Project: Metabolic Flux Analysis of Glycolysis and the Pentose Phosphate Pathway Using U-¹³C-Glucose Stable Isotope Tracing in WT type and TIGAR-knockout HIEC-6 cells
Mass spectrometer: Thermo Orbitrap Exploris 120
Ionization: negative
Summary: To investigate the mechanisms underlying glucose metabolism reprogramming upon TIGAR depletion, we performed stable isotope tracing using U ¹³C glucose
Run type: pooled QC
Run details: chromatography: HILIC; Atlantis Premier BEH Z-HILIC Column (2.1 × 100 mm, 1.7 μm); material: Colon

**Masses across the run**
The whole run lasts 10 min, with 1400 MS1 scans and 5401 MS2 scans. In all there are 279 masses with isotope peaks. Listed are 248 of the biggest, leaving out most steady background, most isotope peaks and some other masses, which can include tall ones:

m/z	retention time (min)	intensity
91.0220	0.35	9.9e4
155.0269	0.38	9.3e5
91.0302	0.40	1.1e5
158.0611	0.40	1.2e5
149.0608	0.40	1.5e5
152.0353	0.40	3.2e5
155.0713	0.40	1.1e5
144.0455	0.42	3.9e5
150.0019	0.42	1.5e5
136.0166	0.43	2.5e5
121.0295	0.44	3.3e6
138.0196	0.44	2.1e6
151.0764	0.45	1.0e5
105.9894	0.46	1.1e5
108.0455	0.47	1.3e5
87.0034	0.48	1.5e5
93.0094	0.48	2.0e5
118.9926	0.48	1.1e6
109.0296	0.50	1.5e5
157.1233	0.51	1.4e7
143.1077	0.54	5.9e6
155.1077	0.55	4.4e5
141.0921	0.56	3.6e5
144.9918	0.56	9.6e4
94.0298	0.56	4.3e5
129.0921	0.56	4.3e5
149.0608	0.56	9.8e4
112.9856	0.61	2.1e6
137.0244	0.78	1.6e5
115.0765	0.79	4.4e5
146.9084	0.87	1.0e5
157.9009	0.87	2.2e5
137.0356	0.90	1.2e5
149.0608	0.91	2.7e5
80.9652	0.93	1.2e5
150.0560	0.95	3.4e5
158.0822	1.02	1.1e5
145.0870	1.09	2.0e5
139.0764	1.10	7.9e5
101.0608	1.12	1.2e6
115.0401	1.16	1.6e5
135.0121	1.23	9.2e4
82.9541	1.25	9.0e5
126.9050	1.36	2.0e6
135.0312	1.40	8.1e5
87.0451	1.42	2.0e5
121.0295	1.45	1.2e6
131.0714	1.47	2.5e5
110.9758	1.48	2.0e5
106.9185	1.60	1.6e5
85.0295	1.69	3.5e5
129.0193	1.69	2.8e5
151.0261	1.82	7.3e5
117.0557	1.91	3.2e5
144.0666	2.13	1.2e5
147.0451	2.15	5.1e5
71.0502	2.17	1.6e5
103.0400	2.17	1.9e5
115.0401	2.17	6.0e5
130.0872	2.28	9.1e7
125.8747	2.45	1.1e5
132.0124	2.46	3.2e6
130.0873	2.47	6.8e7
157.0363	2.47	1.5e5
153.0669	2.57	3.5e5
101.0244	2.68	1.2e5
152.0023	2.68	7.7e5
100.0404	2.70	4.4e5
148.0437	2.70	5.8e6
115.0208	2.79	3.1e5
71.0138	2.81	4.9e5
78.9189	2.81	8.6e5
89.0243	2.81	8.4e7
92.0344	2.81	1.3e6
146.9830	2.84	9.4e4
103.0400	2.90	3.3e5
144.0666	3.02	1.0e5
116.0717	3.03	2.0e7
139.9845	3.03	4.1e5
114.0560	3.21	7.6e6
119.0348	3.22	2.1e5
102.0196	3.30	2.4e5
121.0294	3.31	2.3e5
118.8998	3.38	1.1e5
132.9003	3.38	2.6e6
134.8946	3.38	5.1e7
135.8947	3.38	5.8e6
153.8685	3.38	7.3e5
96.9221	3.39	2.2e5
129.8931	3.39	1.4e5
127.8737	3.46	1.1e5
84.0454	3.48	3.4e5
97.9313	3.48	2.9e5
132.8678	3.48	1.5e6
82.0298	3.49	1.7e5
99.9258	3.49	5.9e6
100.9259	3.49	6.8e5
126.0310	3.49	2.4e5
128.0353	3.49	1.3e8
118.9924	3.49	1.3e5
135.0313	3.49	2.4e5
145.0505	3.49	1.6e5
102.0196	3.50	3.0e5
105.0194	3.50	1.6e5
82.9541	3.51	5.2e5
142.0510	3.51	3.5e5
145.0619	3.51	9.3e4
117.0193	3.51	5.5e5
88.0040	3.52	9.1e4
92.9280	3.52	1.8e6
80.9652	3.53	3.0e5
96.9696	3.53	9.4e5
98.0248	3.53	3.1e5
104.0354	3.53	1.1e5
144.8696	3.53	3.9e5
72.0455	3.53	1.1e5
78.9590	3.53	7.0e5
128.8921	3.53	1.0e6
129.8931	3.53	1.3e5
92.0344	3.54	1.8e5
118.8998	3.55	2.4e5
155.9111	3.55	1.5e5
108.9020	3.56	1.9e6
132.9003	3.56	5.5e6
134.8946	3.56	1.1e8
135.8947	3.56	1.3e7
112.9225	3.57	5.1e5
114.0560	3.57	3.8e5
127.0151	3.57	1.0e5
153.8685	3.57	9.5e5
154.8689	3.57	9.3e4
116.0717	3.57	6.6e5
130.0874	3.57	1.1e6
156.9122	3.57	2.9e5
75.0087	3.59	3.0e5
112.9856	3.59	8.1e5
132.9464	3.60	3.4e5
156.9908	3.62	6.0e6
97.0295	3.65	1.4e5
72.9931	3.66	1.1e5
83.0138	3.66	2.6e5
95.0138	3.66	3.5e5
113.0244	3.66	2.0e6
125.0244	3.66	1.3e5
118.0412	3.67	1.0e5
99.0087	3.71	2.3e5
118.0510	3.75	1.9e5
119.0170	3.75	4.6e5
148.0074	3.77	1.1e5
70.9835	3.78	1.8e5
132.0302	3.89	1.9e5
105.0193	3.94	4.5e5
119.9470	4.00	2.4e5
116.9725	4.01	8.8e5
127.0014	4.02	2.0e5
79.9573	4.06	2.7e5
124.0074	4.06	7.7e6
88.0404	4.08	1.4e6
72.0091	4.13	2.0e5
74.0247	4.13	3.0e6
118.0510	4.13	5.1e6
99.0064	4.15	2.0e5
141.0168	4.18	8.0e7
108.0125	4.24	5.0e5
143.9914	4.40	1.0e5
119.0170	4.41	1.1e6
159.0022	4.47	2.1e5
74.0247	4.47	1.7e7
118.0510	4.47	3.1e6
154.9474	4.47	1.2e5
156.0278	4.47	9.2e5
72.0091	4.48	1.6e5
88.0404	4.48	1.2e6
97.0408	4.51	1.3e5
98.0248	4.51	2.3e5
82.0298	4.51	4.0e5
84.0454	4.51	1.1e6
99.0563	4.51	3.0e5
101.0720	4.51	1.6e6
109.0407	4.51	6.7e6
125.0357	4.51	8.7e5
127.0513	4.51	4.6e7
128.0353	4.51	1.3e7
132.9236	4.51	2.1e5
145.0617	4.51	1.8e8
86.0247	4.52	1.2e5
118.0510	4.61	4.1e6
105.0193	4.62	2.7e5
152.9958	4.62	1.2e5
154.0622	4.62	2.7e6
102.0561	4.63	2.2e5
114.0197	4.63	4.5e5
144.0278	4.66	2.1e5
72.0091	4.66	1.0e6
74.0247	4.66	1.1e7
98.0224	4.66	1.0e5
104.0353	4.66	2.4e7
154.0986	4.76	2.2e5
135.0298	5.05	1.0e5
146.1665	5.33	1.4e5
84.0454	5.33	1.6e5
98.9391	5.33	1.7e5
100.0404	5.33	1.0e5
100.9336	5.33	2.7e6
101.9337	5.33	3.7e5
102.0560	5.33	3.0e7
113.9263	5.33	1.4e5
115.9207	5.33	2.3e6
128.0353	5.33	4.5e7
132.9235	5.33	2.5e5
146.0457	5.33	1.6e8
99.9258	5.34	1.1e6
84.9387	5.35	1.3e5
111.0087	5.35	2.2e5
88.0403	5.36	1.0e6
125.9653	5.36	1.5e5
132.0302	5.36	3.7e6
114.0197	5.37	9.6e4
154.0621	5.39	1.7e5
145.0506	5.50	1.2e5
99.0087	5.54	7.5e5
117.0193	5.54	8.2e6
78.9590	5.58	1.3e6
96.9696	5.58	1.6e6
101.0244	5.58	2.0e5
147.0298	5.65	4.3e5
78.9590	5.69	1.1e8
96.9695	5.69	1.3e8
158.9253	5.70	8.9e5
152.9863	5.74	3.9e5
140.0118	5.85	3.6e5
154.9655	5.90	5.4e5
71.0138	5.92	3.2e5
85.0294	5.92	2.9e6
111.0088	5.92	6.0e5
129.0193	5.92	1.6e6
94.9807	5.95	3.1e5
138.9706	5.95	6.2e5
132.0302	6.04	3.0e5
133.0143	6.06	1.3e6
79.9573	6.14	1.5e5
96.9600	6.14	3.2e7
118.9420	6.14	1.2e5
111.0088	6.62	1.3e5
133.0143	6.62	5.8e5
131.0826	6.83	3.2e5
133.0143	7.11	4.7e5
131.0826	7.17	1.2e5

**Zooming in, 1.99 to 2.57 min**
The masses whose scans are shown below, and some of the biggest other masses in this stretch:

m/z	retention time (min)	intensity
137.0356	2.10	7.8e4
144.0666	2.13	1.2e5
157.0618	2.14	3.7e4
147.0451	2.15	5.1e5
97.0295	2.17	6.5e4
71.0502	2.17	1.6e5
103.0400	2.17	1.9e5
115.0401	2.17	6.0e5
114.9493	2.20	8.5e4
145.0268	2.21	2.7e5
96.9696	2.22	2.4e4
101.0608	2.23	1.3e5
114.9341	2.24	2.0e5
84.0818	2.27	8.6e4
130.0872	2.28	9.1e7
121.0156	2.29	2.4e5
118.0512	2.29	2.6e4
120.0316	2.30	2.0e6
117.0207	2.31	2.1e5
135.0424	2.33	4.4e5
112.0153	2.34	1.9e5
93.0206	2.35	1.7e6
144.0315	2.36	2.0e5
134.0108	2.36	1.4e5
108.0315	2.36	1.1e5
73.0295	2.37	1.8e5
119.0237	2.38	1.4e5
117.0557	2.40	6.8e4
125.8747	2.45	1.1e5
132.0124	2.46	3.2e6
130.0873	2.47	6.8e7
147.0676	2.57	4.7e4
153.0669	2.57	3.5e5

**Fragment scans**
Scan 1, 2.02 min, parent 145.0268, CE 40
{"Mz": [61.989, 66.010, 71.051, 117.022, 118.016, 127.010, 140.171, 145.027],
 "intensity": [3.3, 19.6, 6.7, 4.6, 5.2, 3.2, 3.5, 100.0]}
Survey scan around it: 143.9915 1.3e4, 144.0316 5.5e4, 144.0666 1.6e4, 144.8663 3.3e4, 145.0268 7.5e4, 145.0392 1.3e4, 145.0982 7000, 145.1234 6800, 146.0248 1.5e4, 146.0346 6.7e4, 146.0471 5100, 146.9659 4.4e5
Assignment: No confident match or formula. The spectrum may be mixed.

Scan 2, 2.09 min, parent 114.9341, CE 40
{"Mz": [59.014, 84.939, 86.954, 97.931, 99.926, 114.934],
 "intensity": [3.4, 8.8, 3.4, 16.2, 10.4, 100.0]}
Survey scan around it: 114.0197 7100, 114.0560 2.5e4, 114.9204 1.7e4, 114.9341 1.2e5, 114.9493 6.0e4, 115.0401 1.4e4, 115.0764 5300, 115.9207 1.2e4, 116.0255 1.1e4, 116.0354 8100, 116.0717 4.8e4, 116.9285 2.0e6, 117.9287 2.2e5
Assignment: Likely inorganic or metal-containing ion. Confidence 0.65.

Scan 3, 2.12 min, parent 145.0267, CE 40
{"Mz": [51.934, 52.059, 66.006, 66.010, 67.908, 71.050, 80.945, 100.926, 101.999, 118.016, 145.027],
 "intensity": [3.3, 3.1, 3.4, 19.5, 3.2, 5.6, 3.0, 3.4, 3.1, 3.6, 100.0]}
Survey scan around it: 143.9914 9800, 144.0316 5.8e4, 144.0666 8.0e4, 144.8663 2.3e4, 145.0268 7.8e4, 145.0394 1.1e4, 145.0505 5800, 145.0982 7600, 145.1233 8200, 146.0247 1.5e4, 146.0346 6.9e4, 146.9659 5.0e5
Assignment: Composition C5HN6-; not identified further. This scan alone may not settle the call. The spectrum may be mixed.

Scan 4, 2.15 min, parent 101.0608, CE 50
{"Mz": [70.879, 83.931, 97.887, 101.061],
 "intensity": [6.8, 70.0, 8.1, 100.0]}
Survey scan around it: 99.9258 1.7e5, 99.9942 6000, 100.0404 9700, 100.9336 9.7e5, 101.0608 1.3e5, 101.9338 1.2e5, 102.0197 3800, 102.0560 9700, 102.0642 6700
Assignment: Composition C5H9O2-; not identified further. The spectrum may be mixed.

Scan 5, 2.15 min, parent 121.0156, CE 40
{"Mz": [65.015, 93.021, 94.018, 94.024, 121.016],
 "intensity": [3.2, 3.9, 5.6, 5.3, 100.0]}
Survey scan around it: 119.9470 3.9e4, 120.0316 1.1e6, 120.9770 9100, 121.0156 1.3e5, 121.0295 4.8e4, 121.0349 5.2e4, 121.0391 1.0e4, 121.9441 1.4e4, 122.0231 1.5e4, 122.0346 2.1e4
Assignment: Tentative composition C4HN4O-. The spectrum may be mixed.

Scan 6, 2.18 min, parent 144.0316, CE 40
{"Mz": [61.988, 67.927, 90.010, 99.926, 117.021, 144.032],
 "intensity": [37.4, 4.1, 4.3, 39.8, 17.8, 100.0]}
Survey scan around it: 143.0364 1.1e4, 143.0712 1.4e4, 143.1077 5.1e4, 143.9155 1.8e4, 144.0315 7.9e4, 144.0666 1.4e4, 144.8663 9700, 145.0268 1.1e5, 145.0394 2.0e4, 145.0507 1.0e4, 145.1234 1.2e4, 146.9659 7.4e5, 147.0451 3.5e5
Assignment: Tentative composition C6H2N5-.

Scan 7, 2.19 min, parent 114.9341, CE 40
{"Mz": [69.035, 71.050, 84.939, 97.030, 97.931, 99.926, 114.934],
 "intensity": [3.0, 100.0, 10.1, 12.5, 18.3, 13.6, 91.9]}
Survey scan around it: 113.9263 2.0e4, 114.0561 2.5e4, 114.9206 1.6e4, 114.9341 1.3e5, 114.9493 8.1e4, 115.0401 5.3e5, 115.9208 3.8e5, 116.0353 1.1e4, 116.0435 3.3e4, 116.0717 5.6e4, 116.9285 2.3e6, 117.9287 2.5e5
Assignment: Unknown. The spectrum may be mixed.

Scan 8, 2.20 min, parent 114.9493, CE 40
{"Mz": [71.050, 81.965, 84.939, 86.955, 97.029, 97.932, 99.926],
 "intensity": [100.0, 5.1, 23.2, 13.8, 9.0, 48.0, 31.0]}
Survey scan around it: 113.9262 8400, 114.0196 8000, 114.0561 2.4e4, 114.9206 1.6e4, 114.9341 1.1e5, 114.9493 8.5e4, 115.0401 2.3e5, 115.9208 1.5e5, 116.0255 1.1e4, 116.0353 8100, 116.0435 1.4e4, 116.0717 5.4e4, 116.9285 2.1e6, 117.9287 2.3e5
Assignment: Not annotated. The spectrum may be mixed.

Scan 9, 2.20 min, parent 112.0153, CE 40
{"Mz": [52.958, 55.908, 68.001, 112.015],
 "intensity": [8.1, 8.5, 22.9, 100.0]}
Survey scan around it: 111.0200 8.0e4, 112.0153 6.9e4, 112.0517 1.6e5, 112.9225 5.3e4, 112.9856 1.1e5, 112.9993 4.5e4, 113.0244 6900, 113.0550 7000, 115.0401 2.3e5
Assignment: Likely formula C3H3N3O2 ([M-H]-, ion C3H2N3O2-). Confidence 0.77. The spectrum may be mixed.
Ranked candidates for C3H3N3O2 [M-H]-:
Nitroimidazole, O=[N+]([O-])c1ncc[nH]1, p=0.37
5-nitro-1H-imidazole, O=[N+]([O-])c1cnc[nH]1, p=0.04
something else, p=0.59
Annotated peaks:
68.001: C2N2O-•
112.015: C3H2N3O2- (precursor)

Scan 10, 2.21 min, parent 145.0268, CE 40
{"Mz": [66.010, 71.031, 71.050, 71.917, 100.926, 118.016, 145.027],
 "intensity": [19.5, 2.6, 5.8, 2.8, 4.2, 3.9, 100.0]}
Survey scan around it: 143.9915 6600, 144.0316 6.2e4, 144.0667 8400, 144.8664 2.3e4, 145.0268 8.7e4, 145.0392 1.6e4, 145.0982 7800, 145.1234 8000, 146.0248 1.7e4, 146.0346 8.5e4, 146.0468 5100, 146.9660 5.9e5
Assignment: Precursor loses HCN to 118.016.

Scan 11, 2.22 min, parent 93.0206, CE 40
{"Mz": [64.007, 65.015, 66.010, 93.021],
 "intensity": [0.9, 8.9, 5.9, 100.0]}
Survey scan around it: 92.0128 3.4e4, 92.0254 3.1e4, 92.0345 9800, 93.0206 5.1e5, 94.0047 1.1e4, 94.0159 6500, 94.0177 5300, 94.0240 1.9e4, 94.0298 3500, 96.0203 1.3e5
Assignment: Likely formula C3H2N4 ([M-H]-, ion C3HN4-).

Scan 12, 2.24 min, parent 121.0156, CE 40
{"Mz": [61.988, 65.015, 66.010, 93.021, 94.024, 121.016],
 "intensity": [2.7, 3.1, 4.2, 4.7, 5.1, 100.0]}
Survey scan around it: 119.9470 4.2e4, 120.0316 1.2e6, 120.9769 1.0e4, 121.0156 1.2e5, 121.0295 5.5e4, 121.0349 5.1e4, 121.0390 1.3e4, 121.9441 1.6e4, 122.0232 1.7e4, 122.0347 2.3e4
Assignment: Tentative composition C4HN4O-. Confidence 0.62. The spectrum may be mixed.
Annotated peaks:
65.015: C3HN2- (CN2O lost)
121.016: C4HN4O- (precursor)

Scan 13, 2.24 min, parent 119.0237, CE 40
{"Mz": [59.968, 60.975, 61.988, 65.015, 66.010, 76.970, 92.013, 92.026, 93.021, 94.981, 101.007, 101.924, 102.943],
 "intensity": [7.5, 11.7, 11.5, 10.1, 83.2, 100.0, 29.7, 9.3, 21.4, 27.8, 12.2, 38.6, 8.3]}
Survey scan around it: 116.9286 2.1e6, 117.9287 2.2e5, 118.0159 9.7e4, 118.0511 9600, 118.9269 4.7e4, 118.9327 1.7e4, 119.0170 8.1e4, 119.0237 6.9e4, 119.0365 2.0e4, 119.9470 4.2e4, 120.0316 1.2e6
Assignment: Not annotated. The spectrum may be mixed.

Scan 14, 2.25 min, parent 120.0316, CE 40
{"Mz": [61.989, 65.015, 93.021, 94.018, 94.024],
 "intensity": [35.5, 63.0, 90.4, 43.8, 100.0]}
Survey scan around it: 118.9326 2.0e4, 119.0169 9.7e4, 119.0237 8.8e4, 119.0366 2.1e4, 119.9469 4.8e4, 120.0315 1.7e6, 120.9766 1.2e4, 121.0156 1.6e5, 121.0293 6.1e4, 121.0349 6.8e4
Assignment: Composition C4H2N5-; not identified further. Some main peaks are unassigned, so the spectrum may be mixed.

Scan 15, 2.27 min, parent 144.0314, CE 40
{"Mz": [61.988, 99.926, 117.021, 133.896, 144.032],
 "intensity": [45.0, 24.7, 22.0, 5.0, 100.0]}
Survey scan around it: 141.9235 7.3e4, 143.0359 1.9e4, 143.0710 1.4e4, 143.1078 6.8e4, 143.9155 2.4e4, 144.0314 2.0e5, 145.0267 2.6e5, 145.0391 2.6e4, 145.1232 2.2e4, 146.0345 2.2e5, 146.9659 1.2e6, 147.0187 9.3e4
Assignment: Tentative composition C6H2N5-.

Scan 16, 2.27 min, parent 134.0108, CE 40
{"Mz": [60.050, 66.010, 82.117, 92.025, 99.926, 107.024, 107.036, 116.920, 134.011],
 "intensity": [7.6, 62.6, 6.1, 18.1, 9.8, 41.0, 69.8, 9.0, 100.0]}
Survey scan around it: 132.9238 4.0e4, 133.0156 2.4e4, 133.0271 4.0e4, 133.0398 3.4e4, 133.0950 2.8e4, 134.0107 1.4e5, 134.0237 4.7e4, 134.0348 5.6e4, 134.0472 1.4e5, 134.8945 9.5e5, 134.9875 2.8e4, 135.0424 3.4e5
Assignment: Unknown. The spectrum may be mixed.

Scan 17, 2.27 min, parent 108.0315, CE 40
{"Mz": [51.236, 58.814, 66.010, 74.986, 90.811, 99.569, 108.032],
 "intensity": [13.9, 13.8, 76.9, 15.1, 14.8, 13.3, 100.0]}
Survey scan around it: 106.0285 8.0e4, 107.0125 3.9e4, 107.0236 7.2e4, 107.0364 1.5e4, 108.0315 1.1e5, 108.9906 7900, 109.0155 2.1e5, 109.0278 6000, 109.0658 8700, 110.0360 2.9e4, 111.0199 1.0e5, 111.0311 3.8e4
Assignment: Composition C3H2N5-; not identified further. May be an in-source fragment. Confidence 0.97.

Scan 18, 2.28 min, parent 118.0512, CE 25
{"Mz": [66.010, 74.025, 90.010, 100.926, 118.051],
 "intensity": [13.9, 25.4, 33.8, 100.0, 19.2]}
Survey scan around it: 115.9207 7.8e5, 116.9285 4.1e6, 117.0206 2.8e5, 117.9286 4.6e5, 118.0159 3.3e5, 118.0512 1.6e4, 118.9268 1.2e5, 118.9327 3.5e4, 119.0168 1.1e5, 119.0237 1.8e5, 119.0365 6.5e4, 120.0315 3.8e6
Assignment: Composition C4H8NO3-; not identified further. The spectrum may be mixed.

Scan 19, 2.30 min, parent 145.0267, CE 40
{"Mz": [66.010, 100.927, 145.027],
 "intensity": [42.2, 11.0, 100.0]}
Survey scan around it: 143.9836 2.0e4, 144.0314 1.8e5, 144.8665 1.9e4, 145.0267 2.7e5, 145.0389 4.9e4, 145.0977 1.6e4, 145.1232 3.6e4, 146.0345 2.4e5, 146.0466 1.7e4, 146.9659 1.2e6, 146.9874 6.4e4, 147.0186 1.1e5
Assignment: Composition C5HN6-; not identified further. This scan alone may not settle the call.

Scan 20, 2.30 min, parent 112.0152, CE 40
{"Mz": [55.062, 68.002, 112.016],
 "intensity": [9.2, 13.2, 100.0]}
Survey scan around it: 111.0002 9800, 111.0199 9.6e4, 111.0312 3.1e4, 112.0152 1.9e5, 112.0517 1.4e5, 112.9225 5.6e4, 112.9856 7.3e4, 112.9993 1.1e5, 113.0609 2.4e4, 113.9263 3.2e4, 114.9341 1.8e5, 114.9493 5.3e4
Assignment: Likely formula C3H3N3O2 ([M-H]-, ion C3H2N3O2-). This scan alone may not settle the call. Confidence 0.72.
Ranked candidates for C3H3N3O2 [M-H]-:
Nitroimidazole, O=[N+]([O-])c1ncc[nH]1, p=0.30
5-nitro-1H-imidazole, O=[N+]([O-])c1cnc[nH]1, p=0.03
something else, p=0.67
Annotated peaks:
68.002: C2N2O-•
112.016: C3H2N3O2- (precursor)

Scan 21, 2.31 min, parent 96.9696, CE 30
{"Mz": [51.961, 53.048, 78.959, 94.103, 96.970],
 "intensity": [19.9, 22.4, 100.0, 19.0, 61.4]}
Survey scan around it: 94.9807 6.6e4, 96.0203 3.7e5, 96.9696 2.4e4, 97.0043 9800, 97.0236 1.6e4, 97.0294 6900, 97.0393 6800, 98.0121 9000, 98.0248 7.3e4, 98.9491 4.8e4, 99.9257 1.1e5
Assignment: Likely inorganic or metal-containing ion. Confidence 0.65. The spectrum may be mixed.

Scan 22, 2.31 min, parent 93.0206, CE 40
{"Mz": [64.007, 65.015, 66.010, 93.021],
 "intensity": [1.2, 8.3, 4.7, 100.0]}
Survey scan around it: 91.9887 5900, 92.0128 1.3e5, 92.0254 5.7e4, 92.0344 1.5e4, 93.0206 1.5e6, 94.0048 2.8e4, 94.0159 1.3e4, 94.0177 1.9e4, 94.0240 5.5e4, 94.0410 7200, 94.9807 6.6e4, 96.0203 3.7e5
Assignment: Likely formula C3H2N4 ([M-H]-, ion C3HN4-).

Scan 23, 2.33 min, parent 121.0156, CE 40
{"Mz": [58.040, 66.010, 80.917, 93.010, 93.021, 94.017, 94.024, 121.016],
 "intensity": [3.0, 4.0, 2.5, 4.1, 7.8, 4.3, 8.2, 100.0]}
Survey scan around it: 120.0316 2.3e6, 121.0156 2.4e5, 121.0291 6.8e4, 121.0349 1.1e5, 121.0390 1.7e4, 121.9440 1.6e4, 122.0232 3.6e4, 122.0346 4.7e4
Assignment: Tentative composition C4HN4O-.

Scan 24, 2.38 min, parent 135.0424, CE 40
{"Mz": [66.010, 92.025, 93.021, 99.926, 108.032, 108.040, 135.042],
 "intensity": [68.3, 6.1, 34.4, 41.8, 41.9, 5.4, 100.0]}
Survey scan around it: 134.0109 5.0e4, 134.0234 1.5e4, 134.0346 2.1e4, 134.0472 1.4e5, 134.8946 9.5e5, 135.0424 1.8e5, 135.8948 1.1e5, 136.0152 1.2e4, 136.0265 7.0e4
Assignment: Likely formula C4H4N6 ([M-H]-, ion C4H3N6-). Confidence 0.99.

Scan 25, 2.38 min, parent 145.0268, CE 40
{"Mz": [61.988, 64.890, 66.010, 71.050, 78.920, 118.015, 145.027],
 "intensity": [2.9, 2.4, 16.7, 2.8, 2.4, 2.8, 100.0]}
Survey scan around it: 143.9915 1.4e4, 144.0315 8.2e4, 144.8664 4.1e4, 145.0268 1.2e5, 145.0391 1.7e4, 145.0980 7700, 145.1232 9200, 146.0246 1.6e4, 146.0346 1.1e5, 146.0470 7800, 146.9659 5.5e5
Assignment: Composition C5HN6-; not identified further. This scan alone may not settle the call.

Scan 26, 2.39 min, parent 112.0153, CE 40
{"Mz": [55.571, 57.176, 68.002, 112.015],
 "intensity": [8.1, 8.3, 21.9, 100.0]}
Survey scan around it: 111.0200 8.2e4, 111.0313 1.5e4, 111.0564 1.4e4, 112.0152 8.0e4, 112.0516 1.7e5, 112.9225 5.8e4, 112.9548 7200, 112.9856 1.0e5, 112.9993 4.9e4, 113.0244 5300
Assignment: Likely formula C3H3N3O2 ([M-H]-, ion C3H2N3O2-). This scan alone may not settle the call. Confidence 0.72. The spectrum may be mixed.
Ranked candidates for C3H3N3O2 [M-H]-:
Nitroimidazole, O=[N+]([O-])c1ncc[nH]1, p=0.30
5-nitro-1H-imidazole, O=[N+]([O-])c1cnc[nH]1, p=0.03
something else, p=0.67
Annotated peaks:
68.002: C2N2O-•
112.015: C3H2N3O2- (precursor)

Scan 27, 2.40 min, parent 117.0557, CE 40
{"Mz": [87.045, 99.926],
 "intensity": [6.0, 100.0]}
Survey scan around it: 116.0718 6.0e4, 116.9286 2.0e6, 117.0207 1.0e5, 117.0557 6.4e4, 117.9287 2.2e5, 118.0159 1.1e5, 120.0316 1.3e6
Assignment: Composition C5H9O3-; not identified further. The spectrum may be mixed.

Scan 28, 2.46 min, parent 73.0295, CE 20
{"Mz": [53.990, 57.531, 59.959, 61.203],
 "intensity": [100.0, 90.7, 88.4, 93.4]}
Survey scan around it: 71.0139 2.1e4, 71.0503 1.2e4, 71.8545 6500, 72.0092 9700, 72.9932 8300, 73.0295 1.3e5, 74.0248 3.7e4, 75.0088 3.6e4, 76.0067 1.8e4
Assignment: Tentative composition C3H5O2-. May be an in-source fragment. Some main peaks are unassigned, so the spectrum may be mixed.

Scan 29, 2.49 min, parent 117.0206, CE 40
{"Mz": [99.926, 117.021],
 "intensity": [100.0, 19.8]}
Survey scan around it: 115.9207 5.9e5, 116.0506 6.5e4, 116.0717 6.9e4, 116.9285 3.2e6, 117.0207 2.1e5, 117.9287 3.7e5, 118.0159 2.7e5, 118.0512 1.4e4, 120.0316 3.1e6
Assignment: Tentative composition C5HN4-. May be an in-source fragment. The spectrum may be mixed.

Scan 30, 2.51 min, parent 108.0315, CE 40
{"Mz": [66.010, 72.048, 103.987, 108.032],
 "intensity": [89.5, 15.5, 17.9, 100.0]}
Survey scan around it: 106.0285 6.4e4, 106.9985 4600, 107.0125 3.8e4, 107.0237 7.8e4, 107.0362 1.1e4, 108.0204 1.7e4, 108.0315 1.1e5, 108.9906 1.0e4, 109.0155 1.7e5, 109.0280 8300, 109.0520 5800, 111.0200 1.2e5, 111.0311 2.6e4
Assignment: Likely formula C3H3N5 ([M-H]-, ion C3H2N5-). Confidence 0.92.

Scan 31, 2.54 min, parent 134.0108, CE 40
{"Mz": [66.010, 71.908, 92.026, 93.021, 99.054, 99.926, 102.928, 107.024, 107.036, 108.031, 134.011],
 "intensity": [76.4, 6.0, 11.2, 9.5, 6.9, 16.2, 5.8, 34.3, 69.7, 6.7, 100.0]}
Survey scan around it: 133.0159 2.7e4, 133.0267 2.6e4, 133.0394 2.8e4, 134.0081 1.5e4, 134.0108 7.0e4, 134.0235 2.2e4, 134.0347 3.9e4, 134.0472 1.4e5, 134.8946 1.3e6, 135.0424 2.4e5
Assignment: Unknown. The spectrum may be mixed.

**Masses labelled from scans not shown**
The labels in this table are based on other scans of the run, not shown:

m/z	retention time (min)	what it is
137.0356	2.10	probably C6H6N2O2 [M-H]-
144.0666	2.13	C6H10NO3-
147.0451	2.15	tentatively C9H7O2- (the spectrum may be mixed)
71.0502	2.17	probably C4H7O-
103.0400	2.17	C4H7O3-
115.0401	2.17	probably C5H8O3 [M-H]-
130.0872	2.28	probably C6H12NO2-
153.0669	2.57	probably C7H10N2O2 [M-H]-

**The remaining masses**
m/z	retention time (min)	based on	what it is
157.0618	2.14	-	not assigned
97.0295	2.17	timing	probably [M-H-H2O]- of the molecule that gives 115.0401 (C5H8O3)
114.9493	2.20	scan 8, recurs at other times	not assigned (perhaps background, or a peak's tail)
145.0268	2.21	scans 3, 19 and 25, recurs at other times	probably C5HN6- (the spectrum may be mixed) (perhaps background, or a peak's tail)
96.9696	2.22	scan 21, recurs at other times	probably an inorganic or metal-containing ion (perhaps background, or a peak's tail)
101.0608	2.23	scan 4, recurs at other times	probably C5H9O2- (the spectrum may be mixed) (perhaps background, or a peak's tail)
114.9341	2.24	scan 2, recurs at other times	probably an inorganic or metal-containing ion (perhaps background, or a peak's tail)
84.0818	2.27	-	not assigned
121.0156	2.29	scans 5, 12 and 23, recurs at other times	tentatively C4HN4O- (the spectrum may be mixed) (perhaps background, or a peak's tail)
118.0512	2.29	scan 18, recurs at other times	probably C4H8NO3- (the spectrum may be mixed) (perhaps background, or a peak's tail)
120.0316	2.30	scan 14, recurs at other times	probably C4H2N5- (the spectrum may be mixed) (perhaps background, or a peak's tail)
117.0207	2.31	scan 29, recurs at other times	tentatively C5HN4- (the spectrum may be mixed) (perhaps background, or a peak's tail)
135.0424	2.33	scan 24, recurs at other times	probably C4H4N6 [M-H]- (perhaps background, or a peak's tail)
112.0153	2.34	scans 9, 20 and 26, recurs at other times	probably C3H3N3O2 [M-H]- (the spectrum may be mixed) (perhaps background, or a peak's tail)
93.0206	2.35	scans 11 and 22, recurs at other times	probably C3H2N4 [M-H]- (perhaps background, or a peak's tail)
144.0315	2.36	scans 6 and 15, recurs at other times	tentatively C6H2N5- (perhaps background, or a peak's tail)
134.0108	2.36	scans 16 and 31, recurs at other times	not assigned (perhaps background, or a peak's tail)
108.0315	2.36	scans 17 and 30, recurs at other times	probably C3H3N5 [M-H]- (perhaps background, or a peak's tail)
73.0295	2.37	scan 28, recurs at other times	tentatively C3H5O2- (the spectrum may be mixed) (perhaps background, or a peak's tail)
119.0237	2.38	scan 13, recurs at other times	not assigned (perhaps background, or a peak's tail)
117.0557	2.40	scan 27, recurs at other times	probably C5H9O3- (the spectrum may be mixed) (perhaps background, or a peak's tail)
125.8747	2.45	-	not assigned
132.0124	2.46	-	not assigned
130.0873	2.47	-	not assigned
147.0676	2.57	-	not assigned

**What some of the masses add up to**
- At 2.17 min, 2 masses probably come from one molecule, C5H8O3: 115.0401 [M-H]- and 97.0295 [M-H-H2O]-.